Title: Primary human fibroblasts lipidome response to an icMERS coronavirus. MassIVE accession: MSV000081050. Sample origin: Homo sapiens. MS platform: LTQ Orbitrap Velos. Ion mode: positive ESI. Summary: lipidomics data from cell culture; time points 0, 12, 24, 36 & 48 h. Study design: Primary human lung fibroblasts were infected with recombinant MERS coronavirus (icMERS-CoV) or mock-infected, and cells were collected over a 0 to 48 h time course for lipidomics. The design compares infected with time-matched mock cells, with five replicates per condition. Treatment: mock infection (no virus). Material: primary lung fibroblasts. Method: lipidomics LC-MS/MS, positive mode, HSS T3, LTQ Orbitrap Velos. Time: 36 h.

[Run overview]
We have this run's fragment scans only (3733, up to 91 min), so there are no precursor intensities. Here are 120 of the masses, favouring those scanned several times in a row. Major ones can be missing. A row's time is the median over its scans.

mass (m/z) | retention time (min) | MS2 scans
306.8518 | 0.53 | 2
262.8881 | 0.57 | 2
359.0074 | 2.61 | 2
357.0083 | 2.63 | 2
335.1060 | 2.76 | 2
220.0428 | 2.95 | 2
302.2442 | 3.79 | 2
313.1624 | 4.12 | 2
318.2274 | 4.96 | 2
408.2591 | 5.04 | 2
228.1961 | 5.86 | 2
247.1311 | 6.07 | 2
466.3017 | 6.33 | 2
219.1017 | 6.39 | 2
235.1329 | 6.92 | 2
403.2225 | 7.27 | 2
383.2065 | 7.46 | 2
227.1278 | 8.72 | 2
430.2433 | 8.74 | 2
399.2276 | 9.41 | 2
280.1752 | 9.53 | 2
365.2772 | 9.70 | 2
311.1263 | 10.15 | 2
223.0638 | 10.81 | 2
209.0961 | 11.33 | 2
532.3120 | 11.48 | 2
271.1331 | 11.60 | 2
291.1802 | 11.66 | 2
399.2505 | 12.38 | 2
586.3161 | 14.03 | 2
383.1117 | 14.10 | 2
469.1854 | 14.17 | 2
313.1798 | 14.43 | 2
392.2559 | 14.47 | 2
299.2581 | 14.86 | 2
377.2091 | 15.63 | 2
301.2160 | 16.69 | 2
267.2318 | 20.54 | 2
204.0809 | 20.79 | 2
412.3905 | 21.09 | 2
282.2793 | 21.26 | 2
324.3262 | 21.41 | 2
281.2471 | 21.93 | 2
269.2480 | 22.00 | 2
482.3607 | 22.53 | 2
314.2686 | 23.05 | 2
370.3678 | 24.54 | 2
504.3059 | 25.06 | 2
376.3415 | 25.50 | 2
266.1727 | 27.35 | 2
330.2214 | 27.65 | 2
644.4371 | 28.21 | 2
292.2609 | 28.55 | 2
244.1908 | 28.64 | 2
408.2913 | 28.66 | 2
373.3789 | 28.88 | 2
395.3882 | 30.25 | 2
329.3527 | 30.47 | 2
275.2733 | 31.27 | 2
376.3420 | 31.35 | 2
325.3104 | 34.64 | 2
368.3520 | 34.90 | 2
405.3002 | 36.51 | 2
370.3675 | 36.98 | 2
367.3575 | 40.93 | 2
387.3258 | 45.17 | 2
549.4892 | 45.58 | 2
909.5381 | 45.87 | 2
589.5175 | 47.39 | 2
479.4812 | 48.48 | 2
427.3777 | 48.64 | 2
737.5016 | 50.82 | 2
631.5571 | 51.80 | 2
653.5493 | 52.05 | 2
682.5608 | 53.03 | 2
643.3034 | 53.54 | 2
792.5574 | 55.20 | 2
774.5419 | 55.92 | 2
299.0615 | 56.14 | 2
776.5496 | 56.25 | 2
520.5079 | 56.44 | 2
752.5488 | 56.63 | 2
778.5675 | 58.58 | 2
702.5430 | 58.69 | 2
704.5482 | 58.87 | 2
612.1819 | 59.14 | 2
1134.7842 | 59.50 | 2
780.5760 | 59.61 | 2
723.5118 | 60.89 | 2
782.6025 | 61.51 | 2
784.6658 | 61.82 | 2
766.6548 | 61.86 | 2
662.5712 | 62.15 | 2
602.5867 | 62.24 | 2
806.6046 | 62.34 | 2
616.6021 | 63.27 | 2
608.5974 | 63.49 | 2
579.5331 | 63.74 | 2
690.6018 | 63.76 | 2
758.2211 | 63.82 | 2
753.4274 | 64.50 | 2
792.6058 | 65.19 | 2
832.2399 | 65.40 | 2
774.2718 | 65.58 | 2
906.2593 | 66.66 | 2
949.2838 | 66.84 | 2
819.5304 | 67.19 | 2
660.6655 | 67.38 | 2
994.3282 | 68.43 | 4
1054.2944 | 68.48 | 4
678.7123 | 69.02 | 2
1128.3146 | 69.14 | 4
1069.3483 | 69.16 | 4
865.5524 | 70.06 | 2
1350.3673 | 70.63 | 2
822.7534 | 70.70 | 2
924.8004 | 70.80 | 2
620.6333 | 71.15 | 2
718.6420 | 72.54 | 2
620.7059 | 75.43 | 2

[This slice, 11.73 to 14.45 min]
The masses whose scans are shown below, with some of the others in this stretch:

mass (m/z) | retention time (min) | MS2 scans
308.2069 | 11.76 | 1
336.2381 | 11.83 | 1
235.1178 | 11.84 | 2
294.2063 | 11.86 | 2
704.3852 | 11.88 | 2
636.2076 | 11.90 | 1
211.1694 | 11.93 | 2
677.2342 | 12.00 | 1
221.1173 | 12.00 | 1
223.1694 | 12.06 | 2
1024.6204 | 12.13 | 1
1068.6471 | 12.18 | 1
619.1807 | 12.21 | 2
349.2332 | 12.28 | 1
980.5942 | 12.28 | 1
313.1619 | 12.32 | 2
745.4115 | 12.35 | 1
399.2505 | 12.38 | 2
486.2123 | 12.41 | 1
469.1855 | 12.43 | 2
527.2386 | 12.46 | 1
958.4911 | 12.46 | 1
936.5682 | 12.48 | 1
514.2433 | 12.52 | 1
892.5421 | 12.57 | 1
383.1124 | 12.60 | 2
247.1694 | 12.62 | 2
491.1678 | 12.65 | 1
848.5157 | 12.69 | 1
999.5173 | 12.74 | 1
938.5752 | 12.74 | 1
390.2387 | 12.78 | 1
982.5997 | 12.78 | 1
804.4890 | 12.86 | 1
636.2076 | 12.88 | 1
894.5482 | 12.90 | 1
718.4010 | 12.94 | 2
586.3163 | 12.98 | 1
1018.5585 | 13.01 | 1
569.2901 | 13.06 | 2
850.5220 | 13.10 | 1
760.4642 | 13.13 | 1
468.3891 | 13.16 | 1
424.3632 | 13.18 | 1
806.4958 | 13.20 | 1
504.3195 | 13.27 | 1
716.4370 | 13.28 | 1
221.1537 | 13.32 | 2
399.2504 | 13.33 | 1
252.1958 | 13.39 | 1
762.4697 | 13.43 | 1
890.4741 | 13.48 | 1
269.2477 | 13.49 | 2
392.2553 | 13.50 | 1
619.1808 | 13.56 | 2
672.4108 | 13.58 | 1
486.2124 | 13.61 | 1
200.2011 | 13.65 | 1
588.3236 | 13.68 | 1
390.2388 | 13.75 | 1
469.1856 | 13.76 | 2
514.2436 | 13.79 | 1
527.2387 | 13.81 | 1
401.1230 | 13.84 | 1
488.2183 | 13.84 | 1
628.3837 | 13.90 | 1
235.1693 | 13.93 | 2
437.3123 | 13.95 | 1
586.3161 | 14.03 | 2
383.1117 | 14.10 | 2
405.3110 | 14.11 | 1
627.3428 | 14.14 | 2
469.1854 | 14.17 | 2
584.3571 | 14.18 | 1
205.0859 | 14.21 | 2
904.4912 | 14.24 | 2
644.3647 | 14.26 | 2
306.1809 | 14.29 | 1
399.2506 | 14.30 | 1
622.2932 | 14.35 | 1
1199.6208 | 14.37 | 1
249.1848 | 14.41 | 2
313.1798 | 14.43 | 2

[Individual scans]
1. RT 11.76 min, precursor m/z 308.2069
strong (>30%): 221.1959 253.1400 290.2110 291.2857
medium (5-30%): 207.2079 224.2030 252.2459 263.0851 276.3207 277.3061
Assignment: Best ion formula, uncertain: C14H30NO6+. This ion alone may not settle the call. Some main peaks are unassigned, so the spectrum may be mixed.

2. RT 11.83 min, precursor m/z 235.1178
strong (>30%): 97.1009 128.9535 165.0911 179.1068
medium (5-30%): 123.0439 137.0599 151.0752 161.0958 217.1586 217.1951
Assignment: Small ions: 97.1009 C7H13+.

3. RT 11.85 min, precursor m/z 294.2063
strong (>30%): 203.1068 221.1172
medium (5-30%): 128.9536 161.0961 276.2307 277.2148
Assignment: Likely formula C17H24O3 ([M+NH4]+, ion C17H28NO3+). Likely class: Benzene and substituted derivatives.
Assigned peaks:
  m/z 221.1172 C13H17O3+ (loss of C4H11N)
  m/z 161.0961 C11H13O+

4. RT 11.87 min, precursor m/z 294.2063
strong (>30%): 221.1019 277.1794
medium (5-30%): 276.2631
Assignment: The ion is C17H28NO3+.
Assigned peaks:
  m/z 277.1794 C17H25O3+ (loss of NH3)

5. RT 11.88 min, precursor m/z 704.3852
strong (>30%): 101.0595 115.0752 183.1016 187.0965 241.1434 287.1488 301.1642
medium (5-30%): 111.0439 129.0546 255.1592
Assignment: Ranked ion formulas (unconfirmed): C34H58NO14+ 0.61. Top candidate: [M+NH4]+ of C34H54O14. If C34H58NO14+: fragments: 301.1642 C15H25O6+, 287.1488 C14H23O6+, 255.1592 C14H23O4+, 241.1434 C13H21O4+, 187.0965 C9H15O4+, 183.1016 C10H15O3+, 129.0546 C6H9O3+, 115.0752 C6H11O2+, 111.0439 C6H7O2+, 101.0595 C5H9O2+.

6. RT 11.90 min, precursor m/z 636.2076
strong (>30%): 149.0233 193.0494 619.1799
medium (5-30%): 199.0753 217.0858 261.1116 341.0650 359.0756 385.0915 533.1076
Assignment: Likely formula C33H30O12 ([M+NH4]+, ion C33H34NO12+).
Assigned peaks:
  m/z 619.1799 C33H31O12+ (loss of NH3)
  m/z 533.1076 C28H21O11+
  m/z 385.0915 C20H17O8+
  m/z 359.0756 C18H15O8+
  m/z 341.0650 C18H13O7+
  m/z 261.1116 C15H17O4+
  m/z 217.0858 C13H13O3+
  m/z 199.0753 C13H11O2+
  m/z 193.0494 C10H9O4+
  m/z 149.0233 C8H5O3+

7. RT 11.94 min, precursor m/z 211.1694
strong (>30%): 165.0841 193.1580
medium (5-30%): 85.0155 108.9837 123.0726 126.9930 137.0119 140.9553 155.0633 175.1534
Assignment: Best ion formula, uncertain: C13H23O2+. Some main peaks are unassigned, so the spectrum may be mixed.

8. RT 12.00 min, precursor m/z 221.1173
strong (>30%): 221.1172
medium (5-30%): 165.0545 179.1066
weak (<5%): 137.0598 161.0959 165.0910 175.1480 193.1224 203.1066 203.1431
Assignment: The ion is C13H17O3+.
Assigned peaks:
  m/z 221.1172 C13H17O3+ (precursor)
  m/z 203.1066 C13H15O2+ (loss of H2O)
  m/z 193.1224 C12H17O2+ (loss of CO)
  m/z 179.1066 C11H15O2+ (loss of C2H2O)
  m/z 165.0910 C10H13O2+ (loss of C3H4O)
  m/z 165.0545 C9H9O3+ (loss of C4H8)
  m/z 161.0959 C11H13O+ (loss of C2H4O2)
  m/z 137.0598 C8H9O2+ (loss of C5H8O)

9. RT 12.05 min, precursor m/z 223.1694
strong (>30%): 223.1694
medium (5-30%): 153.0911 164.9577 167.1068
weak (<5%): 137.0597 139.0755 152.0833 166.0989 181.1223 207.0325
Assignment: Likely formula C14H22O2 ([M+H]+, ion C14H23O2+).
Assigned peaks:
  m/z 223.1694 C14H23O2+ (precursor)
  m/z 181.1223 C11H17O2+ (loss of C3H6)
  m/z 167.1068 C10H15O2+ (loss of C4H8)
  m/z 166.0989 C10H14O2+•
  m/z 153.0911 C9H13O2+ (loss of C5H10)
  m/z 152.0833 C9H12O2+•
  m/z 139.0755 C8H11O2+ (loss of C6H12)
  m/z 137.0597 C8H9O2+ (loss of C6H14)

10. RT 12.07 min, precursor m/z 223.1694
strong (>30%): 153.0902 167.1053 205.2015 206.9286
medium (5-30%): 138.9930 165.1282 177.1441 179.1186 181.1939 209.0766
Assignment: The ion is C14H23O2+. This scan alone may not settle the call. Some main peaks are unassigned, so the spectrum may be mixed.

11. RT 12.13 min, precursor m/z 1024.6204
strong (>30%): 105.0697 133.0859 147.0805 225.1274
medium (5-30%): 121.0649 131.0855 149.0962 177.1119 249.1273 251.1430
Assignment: Small ions: 149.0962 C10H13O+, 133.0859 C6H13O3+, 131.0855 C10H11+, 121.0649 C8H9O+, 105.0697 C8H9+. Often a marker: 133.0859 (polyethylene glycol unit); isomers are possible.

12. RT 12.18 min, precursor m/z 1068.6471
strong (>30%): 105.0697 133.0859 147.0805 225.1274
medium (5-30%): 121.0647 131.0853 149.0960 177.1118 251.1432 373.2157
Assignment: Small ions: 149.0960 C10H13O+, 133.0859 C6H13O3+, 131.0853 C10H11+, 121.0647 C8H9O+, 105.0697 C8H9+. Often a marker: 133.0859 (polyethylene glycol unit); isomers are possible.

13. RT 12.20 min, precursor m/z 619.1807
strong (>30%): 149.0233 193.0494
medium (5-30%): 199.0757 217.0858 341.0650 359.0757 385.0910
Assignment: Best ion formula, uncertain: C33H31O12+. This ion alone may not settle the call.
Assigned peaks:
  m/z 385.0910 C20H17O8+
  m/z 359.0757 C18H15O8+
  m/z 341.0650 C18H13O7+
  m/z 217.0858 C13H13O3+
  m/z 199.0757 C13H11O2+
  m/z 193.0494 C10H9O4+
  m/z 149.0233 C8H5O3+

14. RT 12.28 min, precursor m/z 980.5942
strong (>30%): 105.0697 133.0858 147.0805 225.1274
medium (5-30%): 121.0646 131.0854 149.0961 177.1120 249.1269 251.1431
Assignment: Small ions: 149.0961 C10H13O+, 133.0858 C6H13O3+, 131.0854 C10H11+, 121.0646 C8H9O+, 105.0697 C8H9+. Often a marker: 133.0858 (polyethylene glycol unit); isomers are possible.

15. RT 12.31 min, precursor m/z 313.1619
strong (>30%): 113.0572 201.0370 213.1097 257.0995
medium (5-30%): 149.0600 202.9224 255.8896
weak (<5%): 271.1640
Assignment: Likely formula C14H26O6 ([M+Na]+, ion C14H26NaO6+).
Candidates for C14H26O6 [M+Na]+, with the chance of each:
  CC(C)(C)OC(=O)OCCCCOC(=O)OC(C)(C)C (in silico): 0.14
  something else: 0.86
Assigned peaks:
  m/z 257.0995 C10H18NaO6+ (loss of C4H8)
  m/z 213.1097 C9H18NaO4+
  m/z 201.0370 C6H10NaO6+
  m/z 149.0600 C9H9O2+
  m/z 113.0572 C4H10NaO2+

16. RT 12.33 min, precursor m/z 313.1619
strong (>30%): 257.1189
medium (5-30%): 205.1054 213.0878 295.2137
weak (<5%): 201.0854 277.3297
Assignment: Best ion formula, uncertain: C14H26NaO6+. This scan alone may not settle the call. Some main peaks are unassigned, so the spectrum may be mixed.

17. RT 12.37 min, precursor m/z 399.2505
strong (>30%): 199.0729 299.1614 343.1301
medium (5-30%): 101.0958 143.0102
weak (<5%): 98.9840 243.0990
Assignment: Likely Tri(butoxyethyl)phosphate, CCCCOCCOP(=O)(OCCOCCCC)OCCOCCCC (C18H39O7P, [M+H]+). Likely class: Organic phosphoric acids and derivatives.
Candidates for C18H39O7P [M+H]+, with the chance of each:
  Tri(butoxyethyl)phosphate, CCCCOCCOP(=O)(OCCOCCCC)OCCOCCCC: 0.90
  something else: 0.10
Assigned peaks:
  m/z 299.1614 C12H28O6P+ (piece *OP(=O)(OCCOCCCC)OCCOCCCC)
  m/z 243.0990 C8H20O6P+
  m/z 199.0729 C6H16O5P+
  m/z 143.0102 C2H8O5P+
  m/z 101.0958 C6H13O+ (piece *CCOCCCC)
  m/z 98.9840 H4O4P+

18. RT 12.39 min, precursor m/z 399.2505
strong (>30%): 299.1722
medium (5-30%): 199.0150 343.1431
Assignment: The ion is C18H40O7P+. This scan alone may not settle the call. Some main peaks are unassigned, so the spectrum may be mixed.

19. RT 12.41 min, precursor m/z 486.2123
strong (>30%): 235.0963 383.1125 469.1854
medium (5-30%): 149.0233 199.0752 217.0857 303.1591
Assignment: Likely formula C26H28O8 ([M+NH4]+, ion C26H32NO8+).
Candidates for C26H28O8 [M+NH4]+, with the chance of each:
  CC1(C)COC(=O)c2ccc(cc2)C(=O)OCC(C)(C)COC(=O)c2ccc(cc2)C(=O)OC1: 0.23
  CC1(C)COC(=O)c2cccc(c2)C(=O)OCC(C)(C)COC(=O)c2cccc(c2)C(=O)OC1: 0.20
  CC1(C)COC(=O)c2ccccc2C(=O)OCC(C)(C)COC(=O)c2ccccc2C(=O)OC1: 0.17
  O=C1OCCCCCOC(=O)c2ccc(cc2)C(=O)OCCCCCOC(=O)c2ccc1cc2: 0.04
  something else: 0.36
Assigned peaks:
  m/z 469.1854 C26H29O8+ (loss of NH3)
  m/z 383.1125 C21H19O7+
  m/z 303.1591 C18H23O4+
  m/z 235.0963 C13H15O4+
  m/z 217.0857 C13H13O3+
  m/z 199.0752 C13H11O2+
  m/z 149.0233 C8H5O3+

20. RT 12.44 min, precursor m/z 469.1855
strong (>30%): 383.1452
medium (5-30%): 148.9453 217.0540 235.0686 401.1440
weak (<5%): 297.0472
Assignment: Elutes with scan 19, and the two masses fit one molecule, C26H28O8, as [M+NH4]+ there and [M+H]+ here. So this ion is probably C26H29O8+.

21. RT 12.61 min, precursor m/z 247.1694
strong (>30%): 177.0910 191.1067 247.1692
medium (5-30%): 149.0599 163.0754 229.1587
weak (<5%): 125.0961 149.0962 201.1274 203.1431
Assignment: The ion is C16H23O2+.
Assigned peaks:
  m/z 247.1692 C16H23O2+ (precursor)
  m/z 229.1587 C16H21O+ (loss of H2O)
  m/z 203.1431 C14H19O+ (loss of C2H4O)
  m/z 201.1274 C14H17O+ (loss of C2H6O)
  m/z 191.1067 C12H15O2+ (loss of C4H8)
  m/z 177.0910 C11H13O2+ (loss of C5H10)
  m/z 163.0754 C10H11O2+ (loss of C6H12)
  m/z 149.0962 C10H13O+ (loss of C6H10O)
  m/z 149.0599 C9H9O2+ (loss of C7H14)
  m/z 125.0961 C8H13O+

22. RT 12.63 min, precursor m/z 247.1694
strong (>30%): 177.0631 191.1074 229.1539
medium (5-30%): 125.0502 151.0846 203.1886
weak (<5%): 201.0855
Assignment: Best ion formula, uncertain: C16H23O2+.
Assigned peaks:
  m/z 191.1074 C12H15O2+ (loss of C4H8)

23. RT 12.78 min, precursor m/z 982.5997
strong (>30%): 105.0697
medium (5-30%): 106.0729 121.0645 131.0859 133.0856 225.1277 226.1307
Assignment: Small ions: 133.0856 C6H13O3+, 131.0859 C10H11+, 121.0645 C8H9O+, 105.0697 C8H9+. Often a marker: 133.0856 (polyethylene glycol unit); isomers are possible.

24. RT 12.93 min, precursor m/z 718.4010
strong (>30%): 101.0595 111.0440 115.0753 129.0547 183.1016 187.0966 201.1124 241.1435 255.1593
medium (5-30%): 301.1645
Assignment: Best ion formula, uncertain: C35H60NO14+.
Candidates for C35H56O14 [M+NH4]+, with the chance of each:
  O=C1CCCCOC(=O)CCCCC(=O)OCCCCOC(=O)CCCCC(=O)OCCCCOC(=O)CCCCC(=O)OCCCCO1 (in silico): 0.09
  CCC1CC(=O)OC(CC)CC(=O)OC(CC)CC(=O)OC(CC)CC(=O)OC(CC)CC(=O)OC(CC)CC(=O)OC(CC)CC(=O)O1: 0.05
  something else: 0.86
Assigned peaks:
  m/z 301.1645 C15H25O6+
  m/z 255.1593 C14H23O4+
  m/z 241.1435 C13H21O4+
  m/z 201.1124 C10H17O4+
  m/z 187.0966 C9H15O4+
  m/z 183.1016 C10H15O3+
  m/z 129.0547 C6H9O3+
  m/z 115.0753 C6H11O2+
  m/z 111.0440 C6H7O2+
  m/z 101.0595 C5H9O2+

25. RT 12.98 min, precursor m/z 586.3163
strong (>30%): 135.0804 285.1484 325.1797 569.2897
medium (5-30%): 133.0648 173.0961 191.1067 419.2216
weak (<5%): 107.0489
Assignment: The ion is C36H44NO6+. Likely class: Benzene and substituted derivatives.
Assigned peaks:
  m/z 569.2897 C36H41O6+ (loss of NH3)
  m/z 419.2216 C27H31O4+
  m/z 325.1797 C21H25O3+
  m/z 285.1484 C18H21O3+
  m/z 191.1067 C12H15O2+
  m/z 173.0961 C12H13O+
  m/z 135.0804 C9H11O+
  m/z 133.0648 C9H9O+
  m/z 107.0489 C7H7O+

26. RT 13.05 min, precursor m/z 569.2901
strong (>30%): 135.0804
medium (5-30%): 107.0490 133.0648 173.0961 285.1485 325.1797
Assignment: [M+H]+ of C36H40O6; a weak lead is CC(C)(c1ccc(O)cc1)c1ccc(OCC(O)COc2ccc(C(C)(C)c3ccc(OCC4CO4)cc3)cc2)cc1 or something close to it. Likely class: Benzene and substituted derivatives.
Assigned peaks:
  m/z 325.1797 C21H25O3+
  m/z 285.1485 C18H21O3+
  m/z 173.0961 C12H13O+
  m/z 135.0804 C9H11O+
  m/z 133.0648 C9H9O+
  m/z 107.0490 C7H7O+

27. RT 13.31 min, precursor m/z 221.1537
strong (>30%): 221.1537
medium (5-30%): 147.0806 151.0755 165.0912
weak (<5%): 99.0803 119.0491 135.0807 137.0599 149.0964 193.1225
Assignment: The ion is C14H21O2+. Likely class: Organooxygen compounds.
Assigned peaks:
  m/z 221.1537 C14H21O2+ (precursor)
  m/z 193.1225 C12H17O2+ (loss of C2H4)
  m/z 165.0912 C10H13O2+ (loss of C4H8)
  m/z 151.0755 C9H11O2+ (loss of C5H10)
  m/z 149.0964 C10H13O+ (loss of C4H8O)
  m/z 147.0806 C10H11O+ (loss of C4H10O)
  m/z 137.0599 C8H9O2+ (loss of C6H12)
  m/z 135.0807 C9H11O+ (loss of C5H10O)
  m/z 119.0491 C8H7O+
  m/z 99.0803 C6H11O+

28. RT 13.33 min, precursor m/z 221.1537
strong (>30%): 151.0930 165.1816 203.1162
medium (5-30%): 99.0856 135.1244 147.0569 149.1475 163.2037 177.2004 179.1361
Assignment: The ion is C14H21O2+. This scan alone may not settle the call. Some main peaks are unassigned, so the spectrum may be mixed.

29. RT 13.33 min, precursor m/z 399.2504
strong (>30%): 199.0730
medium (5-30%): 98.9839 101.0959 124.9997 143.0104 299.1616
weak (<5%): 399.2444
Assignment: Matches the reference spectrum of Tri(butoxyethyl)phosphate. Formula C18H39O7P, ion [M+H]+, structure CCCCOCCOP(=O)(OCCOCCCC)OCCOCCCC. A positional isomer or stereoisomer could give the same spectrum. Compound class: Organic phosphoric acids and derivatives.
Assigned peaks:
  m/z 299.1616 C12H28O6P+ (piece *OP(=O)(OCCOCCCC)OCCOCCCC)
  m/z 199.0730 C6H16O5P+
  m/z 143.0104 C2H8O5P+
  m/z 124.9997 C2H6O4P+
  m/z 101.0959 C6H13O+ (piece *CCOCCCC)
  m/z 98.9839 H4O4P+

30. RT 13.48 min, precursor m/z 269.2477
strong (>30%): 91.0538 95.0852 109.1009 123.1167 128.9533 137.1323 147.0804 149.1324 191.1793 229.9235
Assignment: Likely formula C17H32O2 ([M+H]+, ion C17H33O2+).
Assigned peaks:
  m/z 191.1793 C14H23+
  m/z 137.1323 C10H17+
  m/z 123.1167 C9H15+
  m/z 109.1009 C8H13+
  m/z 95.0852 C7H11+
  m/z 91.0538 C7H7+

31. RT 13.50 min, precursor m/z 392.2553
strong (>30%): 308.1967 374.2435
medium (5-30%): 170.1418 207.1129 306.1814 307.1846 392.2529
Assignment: Likely formula C21H33N3O4 ([M+H]+, ion C21H34N3O4+). Likely class: Benzene and substituted derivatives.
Candidates for C21H33N3O4 [M+H]+, with the chance of each:
  CC(C)(C)C(=O)Nc1cc(NC(=O)C(C)(C)C)c(O)c(NC(=O)C(C)(C)C)c1 (in silico): 0.04
  CC(C)CC(=O)Nc1cc(NC(=O)CC(C)C)c(O)c(NC(=O)CC(C)C)c1 (in silico): 0.04
  CCCCC(=O)Nc1cc(NC(=O)CCCC)c(O)c(NC(=O)CCCC)c1 (in silico): 0.03
  something else: 0.89
Assigned peaks:
  m/z 392.2529 C21H34N3O4+ (precursor)
  m/z 374.2435 C21H32N3O3+ (loss of H2O)
  m/z 308.1967 C16H26N3O3+ (loss of C5H8O)
  m/z 306.1814 C16H24N3O3+ (loss of C5H10O)
  m/z 207.1129 C11H15N2O2+

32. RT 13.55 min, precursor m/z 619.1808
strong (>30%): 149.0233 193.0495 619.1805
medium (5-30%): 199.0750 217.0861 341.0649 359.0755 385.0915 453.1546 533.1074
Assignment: Best ion formula, uncertain: C33H31O12+. This ion alone may not settle the call.
Assigned peaks:
  m/z 619.1805 C33H31O12+ (precursor)
  m/z 533.1074 C28H21O11+ (loss of C5H10O)
  m/z 453.1546 C25H25O8+
  m/z 385.0915 C20H17O8+
  m/z 359.0755 C18H15O8+
  m/z 341.0649 C18H13O7+
  m/z 217.0861 C13H13O3+
  m/z 199.0750 C13H11O2+
  m/z 193.0495 C10H9O4+
  m/z 149.0233 C8H5O3+

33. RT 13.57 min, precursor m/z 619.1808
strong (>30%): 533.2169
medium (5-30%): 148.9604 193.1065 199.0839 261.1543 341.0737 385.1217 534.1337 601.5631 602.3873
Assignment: Level 4: C32H31F3N2O5 | [M+K]+.
Assigned peaks:
  m/z 533.2169 C32H30F3NO3+•
  m/z 199.0839 C7H16KN2O2+
  m/z 193.1065 C8H17O5+

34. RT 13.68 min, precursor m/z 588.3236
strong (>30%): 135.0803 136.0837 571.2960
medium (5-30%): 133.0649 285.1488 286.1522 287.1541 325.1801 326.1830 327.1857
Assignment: Best ion formula, uncertain: C36H44NO6+. The selected precursor is its M+2 isotope peak.

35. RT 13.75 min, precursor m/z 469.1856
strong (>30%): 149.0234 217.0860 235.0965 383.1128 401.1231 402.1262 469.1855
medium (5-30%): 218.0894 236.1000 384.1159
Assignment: Best ion formula, uncertain: C26H29O8+.
Assigned peaks:
  m/z 469.1855 C26H29O8+ (precursor)
  m/z 401.1231 C21H21O8+ (loss of C5H8)
  m/z 383.1128 C21H19O7+ (loss of C5H10O)
  m/z 235.0965 C13H15O4+
  m/z 217.0860 C13H13O3+
  m/z 149.0234 C8H5O3+

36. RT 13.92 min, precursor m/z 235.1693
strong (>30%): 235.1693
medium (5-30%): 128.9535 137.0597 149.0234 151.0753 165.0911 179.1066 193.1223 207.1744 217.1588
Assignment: The ion is C15H23O2+.
Assigned peaks:
  m/z 235.1693 C15H23O2+ (precursor)
  m/z 217.1588 C15H21O+ (loss of H2O)
  m/z 207.1744 C14H23O+ (loss of CO)
  m/z 193.1223 C12H17O2+ (loss of C3H6)
  m/z 179.1066 C11H15O2+ (loss of C4H8)
  m/z 165.0911 C10H13O2+ (loss of C5H10)
  m/z 151.0753 C9H11O2+ (loss of C6H12)
  m/z 137.0597 C8H9O2+ (loss of C7H14)

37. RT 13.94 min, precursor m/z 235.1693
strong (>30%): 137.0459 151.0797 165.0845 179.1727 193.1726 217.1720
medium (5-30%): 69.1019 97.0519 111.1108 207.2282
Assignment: The ion is C15H23O2+. This scan alone may not settle the call. Some main peaks are unassigned, so the spectrum may be mixed.

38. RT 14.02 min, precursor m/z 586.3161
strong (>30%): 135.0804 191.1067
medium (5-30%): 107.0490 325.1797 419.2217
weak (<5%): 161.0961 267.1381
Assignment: [M+NH4]+ of C36H40O6; best candidate, uncertain: CC(C)(c1ccc(O)cc1)c1ccc(OCC(O)COc2ccc(C(C)(C)c3ccc(OCC4CO4)cc3)cc2)cc1.
Candidates for C36H40O6 [M+NH4]+, with the chance of each:
  CC(C)(c1ccc(O)cc1)c1ccc(OCC(O)COc2ccc(C(C)(C)c3ccc(OCC4CO4)cc3)cc2)cc1: 0.57
  CC1(C)c2ccc(cc2)OCC(O)COc2ccc(cc2)C(C)(C)c2ccc(cc2)OCC(O)COc2ccc1cc2: 0.12
  something else: 0.31
Assigned peaks:
  m/z 419.2217 C27H31O4+
  m/z 325.1797 C21H25O3+
  m/z 267.1381 C18H19O2+
  m/z 191.1067 C12H15O2+
  m/z 161.0961 C11H13O+
  m/z 135.0804 C9H11O+
  m/z 107.0490 C7H7O+

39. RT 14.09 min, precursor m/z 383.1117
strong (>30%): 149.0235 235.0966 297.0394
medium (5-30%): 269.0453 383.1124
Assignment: Best ion formula, uncertain: C21H19O7+.
Assigned peaks:
  m/z 383.1124 C21H19O7+ (precursor)
  m/z 297.0394 C16H9O6+ (loss of C5H10O)
  m/z 269.0453 C15H9O5+
  m/z 235.0966 C13H15O4+
  m/z 149.0235 C8H5O3+

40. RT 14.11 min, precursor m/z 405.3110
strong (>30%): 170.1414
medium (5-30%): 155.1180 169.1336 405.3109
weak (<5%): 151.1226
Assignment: Formula only (level 4): C24H40N2O3, [M+H]+.
Assigned peaks:
  m/z 405.3109 C24H41N2O3+ (precursor)
  m/z 169.1336 C9H17N2O+
  m/z 155.1180 C8H15N2O+
  m/z 151.1226 C9H15N2+

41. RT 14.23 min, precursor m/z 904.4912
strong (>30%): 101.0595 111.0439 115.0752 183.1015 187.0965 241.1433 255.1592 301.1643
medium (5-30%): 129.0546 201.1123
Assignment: Small ions: 129.0546 C6H9O3+, 115.0752 C6H11O2+, 111.0439 C6H7O2+, 101.0595 C5H9O2+.

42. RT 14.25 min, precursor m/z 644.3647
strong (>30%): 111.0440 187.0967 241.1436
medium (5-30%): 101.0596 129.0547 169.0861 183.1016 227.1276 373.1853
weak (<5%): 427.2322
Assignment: Small ions: 169.0861 C9H13O3+, 129.0547 C6H9O3+, 111.0440 C6H7O2+, 101.0596 C5H9O2+. Ranked ion formulas (unconfirmed): C32H54NO12+ 0.44.

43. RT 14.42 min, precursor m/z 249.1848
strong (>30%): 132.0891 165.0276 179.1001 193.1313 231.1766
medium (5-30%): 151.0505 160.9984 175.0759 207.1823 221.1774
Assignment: The ion is C16H25O2+. This scan alone may not settle the call. Some main peaks are unassigned, so the spectrum may be mixed.

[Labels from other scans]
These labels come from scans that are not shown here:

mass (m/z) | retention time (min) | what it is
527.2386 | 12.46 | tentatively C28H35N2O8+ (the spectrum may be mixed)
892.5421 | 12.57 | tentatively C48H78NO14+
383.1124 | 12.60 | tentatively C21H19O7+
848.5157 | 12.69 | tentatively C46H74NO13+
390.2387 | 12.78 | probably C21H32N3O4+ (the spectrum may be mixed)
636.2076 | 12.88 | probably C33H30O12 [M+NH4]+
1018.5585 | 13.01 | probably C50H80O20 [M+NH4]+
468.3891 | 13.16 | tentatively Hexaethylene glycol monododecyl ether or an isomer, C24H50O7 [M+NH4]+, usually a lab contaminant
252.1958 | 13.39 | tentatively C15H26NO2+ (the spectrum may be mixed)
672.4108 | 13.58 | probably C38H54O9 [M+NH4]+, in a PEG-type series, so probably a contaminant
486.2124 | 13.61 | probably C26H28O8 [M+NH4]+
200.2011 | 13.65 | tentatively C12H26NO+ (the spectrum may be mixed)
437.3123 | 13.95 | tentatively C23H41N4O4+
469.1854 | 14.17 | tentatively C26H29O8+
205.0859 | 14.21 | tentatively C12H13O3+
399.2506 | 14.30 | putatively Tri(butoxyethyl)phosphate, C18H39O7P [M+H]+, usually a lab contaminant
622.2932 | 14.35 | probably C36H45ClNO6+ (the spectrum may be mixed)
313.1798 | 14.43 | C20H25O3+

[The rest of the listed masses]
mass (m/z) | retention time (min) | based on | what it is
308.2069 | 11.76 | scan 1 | tentatively C14H30NO6+ (the spectrum may be mixed)
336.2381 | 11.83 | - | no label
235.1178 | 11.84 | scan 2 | no label
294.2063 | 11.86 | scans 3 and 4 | probably C17H24O3 [M+NH4]+
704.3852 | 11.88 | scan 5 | no label
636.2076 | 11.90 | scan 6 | probably C33H30O12 [M+NH4]+
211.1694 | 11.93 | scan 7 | tentatively C13H23O2+ (the spectrum may be mixed)
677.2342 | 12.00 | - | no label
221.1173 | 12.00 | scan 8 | C13H17O3+
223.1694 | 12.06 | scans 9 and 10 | probably C14H22O2 [M+H]+
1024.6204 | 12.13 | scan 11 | no label
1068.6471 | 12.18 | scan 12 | no label
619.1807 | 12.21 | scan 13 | tentatively C33H31O12+
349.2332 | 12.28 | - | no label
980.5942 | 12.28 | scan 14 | no label
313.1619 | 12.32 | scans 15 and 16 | probably C14H26O6 [M+Na]+
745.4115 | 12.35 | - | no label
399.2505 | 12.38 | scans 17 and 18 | likely Tri(butoxyethyl)phosphate, C18H39O7P [M+H]+, usually a lab contaminant
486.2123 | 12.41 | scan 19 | probably C26H28O8 [M+NH4]+
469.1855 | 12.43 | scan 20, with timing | probably [M+H]+ of the molecule that gives 486.2123 (C26H28O8)
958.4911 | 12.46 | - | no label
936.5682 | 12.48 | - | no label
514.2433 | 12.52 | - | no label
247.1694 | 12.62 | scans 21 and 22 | C16H23O2+
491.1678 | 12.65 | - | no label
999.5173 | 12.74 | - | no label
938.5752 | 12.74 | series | likely an ethoxylated polymer, one of a series 44.026 Da apart in neutral mass
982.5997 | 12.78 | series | likely an ethoxylated polymer, one of a series 44.026 Da apart in neutral mass
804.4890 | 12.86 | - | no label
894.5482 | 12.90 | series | likely an ethoxylated polymer, one of a series 44.026 Da apart in neutral mass
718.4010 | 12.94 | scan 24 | tentatively C35H60NO14+
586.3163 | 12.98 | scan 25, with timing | probably [M+NH4]+ of the molecule that gives 569.2901 (C36H40O6), usually a lab contaminant
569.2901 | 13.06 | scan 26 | tentatively CC(C)(c1ccc(O)cc1)c1ccc(OCC(O)COc2ccc(C(C)(C)c3ccc(OCC4CO4)cc3)cc2)cc1 or an isomer, C36H40O6 [M+H]+, usually a lab contaminant
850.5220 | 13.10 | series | likely an ethoxylated polymer, one of a series 44.026 Da apart in neutral mass
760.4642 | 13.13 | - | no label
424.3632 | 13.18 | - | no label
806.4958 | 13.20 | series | likely an ethoxylated polymer, one of a series 44.026 Da apart in neutral mass
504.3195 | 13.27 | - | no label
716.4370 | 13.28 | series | likely an ethoxylated polymer, one of a series 44.026 Da apart in neutral mass
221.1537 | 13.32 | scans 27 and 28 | C14H21O2+
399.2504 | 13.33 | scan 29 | putatively Tri(butoxyethyl)phosphate, C18H39O7P [M+H]+, usually a lab contaminant
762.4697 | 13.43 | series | likely an ethoxylated polymer, one of a series 44.026 Da apart in neutral mass
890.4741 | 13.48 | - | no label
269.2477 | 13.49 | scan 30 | probably C17H32O2 [M+H]+
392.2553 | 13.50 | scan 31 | probably C21H33N3O4 [M+H]+
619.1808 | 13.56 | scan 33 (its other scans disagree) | probably C32H31F3N2O5 [M+K]+
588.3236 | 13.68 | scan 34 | perhaps an isotope peak of C36H44NO6+
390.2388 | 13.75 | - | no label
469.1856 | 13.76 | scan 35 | tentatively C26H29O8+
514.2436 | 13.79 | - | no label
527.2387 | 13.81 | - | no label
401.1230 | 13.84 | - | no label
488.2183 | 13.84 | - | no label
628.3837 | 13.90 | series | likely an ethoxylated polymer, one of a series 44.026 Da apart in neutral mass
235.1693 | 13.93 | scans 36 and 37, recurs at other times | C15H23O2+ (perhaps background, or a peak's tail)
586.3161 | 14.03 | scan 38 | tentatively CC(C)(c1ccc(O)cc1)c1ccc(OCC(O)COc2ccc(C(C)(C)c3ccc(OCC4CO4)cc3)cc2)cc1, C36H40O6 [M+NH4]+, usually a lab contaminant
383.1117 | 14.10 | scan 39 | tentatively C21H19O7+
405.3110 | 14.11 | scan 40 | probably C24H40N2O3 [M+H]+
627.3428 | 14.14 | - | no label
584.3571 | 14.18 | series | likely an ethoxylated polymer, one of a series 44.026 Da apart in neutral mass
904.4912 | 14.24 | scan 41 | no label
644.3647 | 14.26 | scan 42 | no label
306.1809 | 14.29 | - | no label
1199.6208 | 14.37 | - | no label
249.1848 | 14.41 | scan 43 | probably C16H25O2+ (the spectrum may be mixed)

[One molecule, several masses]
- At 12.41 min, 2 masses probably come from one molecule, C26H28O8: 486.2123 [M+NH4]+ and 469.1855 [M+H]+.
- At 13.06 min, 2 masses probably come from one molecule, tentatively CC(C)(c1ccc(O)cc1)c1ccc(OCC(O)COc2ccc(C(C)(C)c3ccc(OCC4CO4)cc3)cc2)cc1 or an isomer (C36H40O6), usually a lab contaminant: 569.2901 [M+H]+ and 586.3163 [M+NH4]+.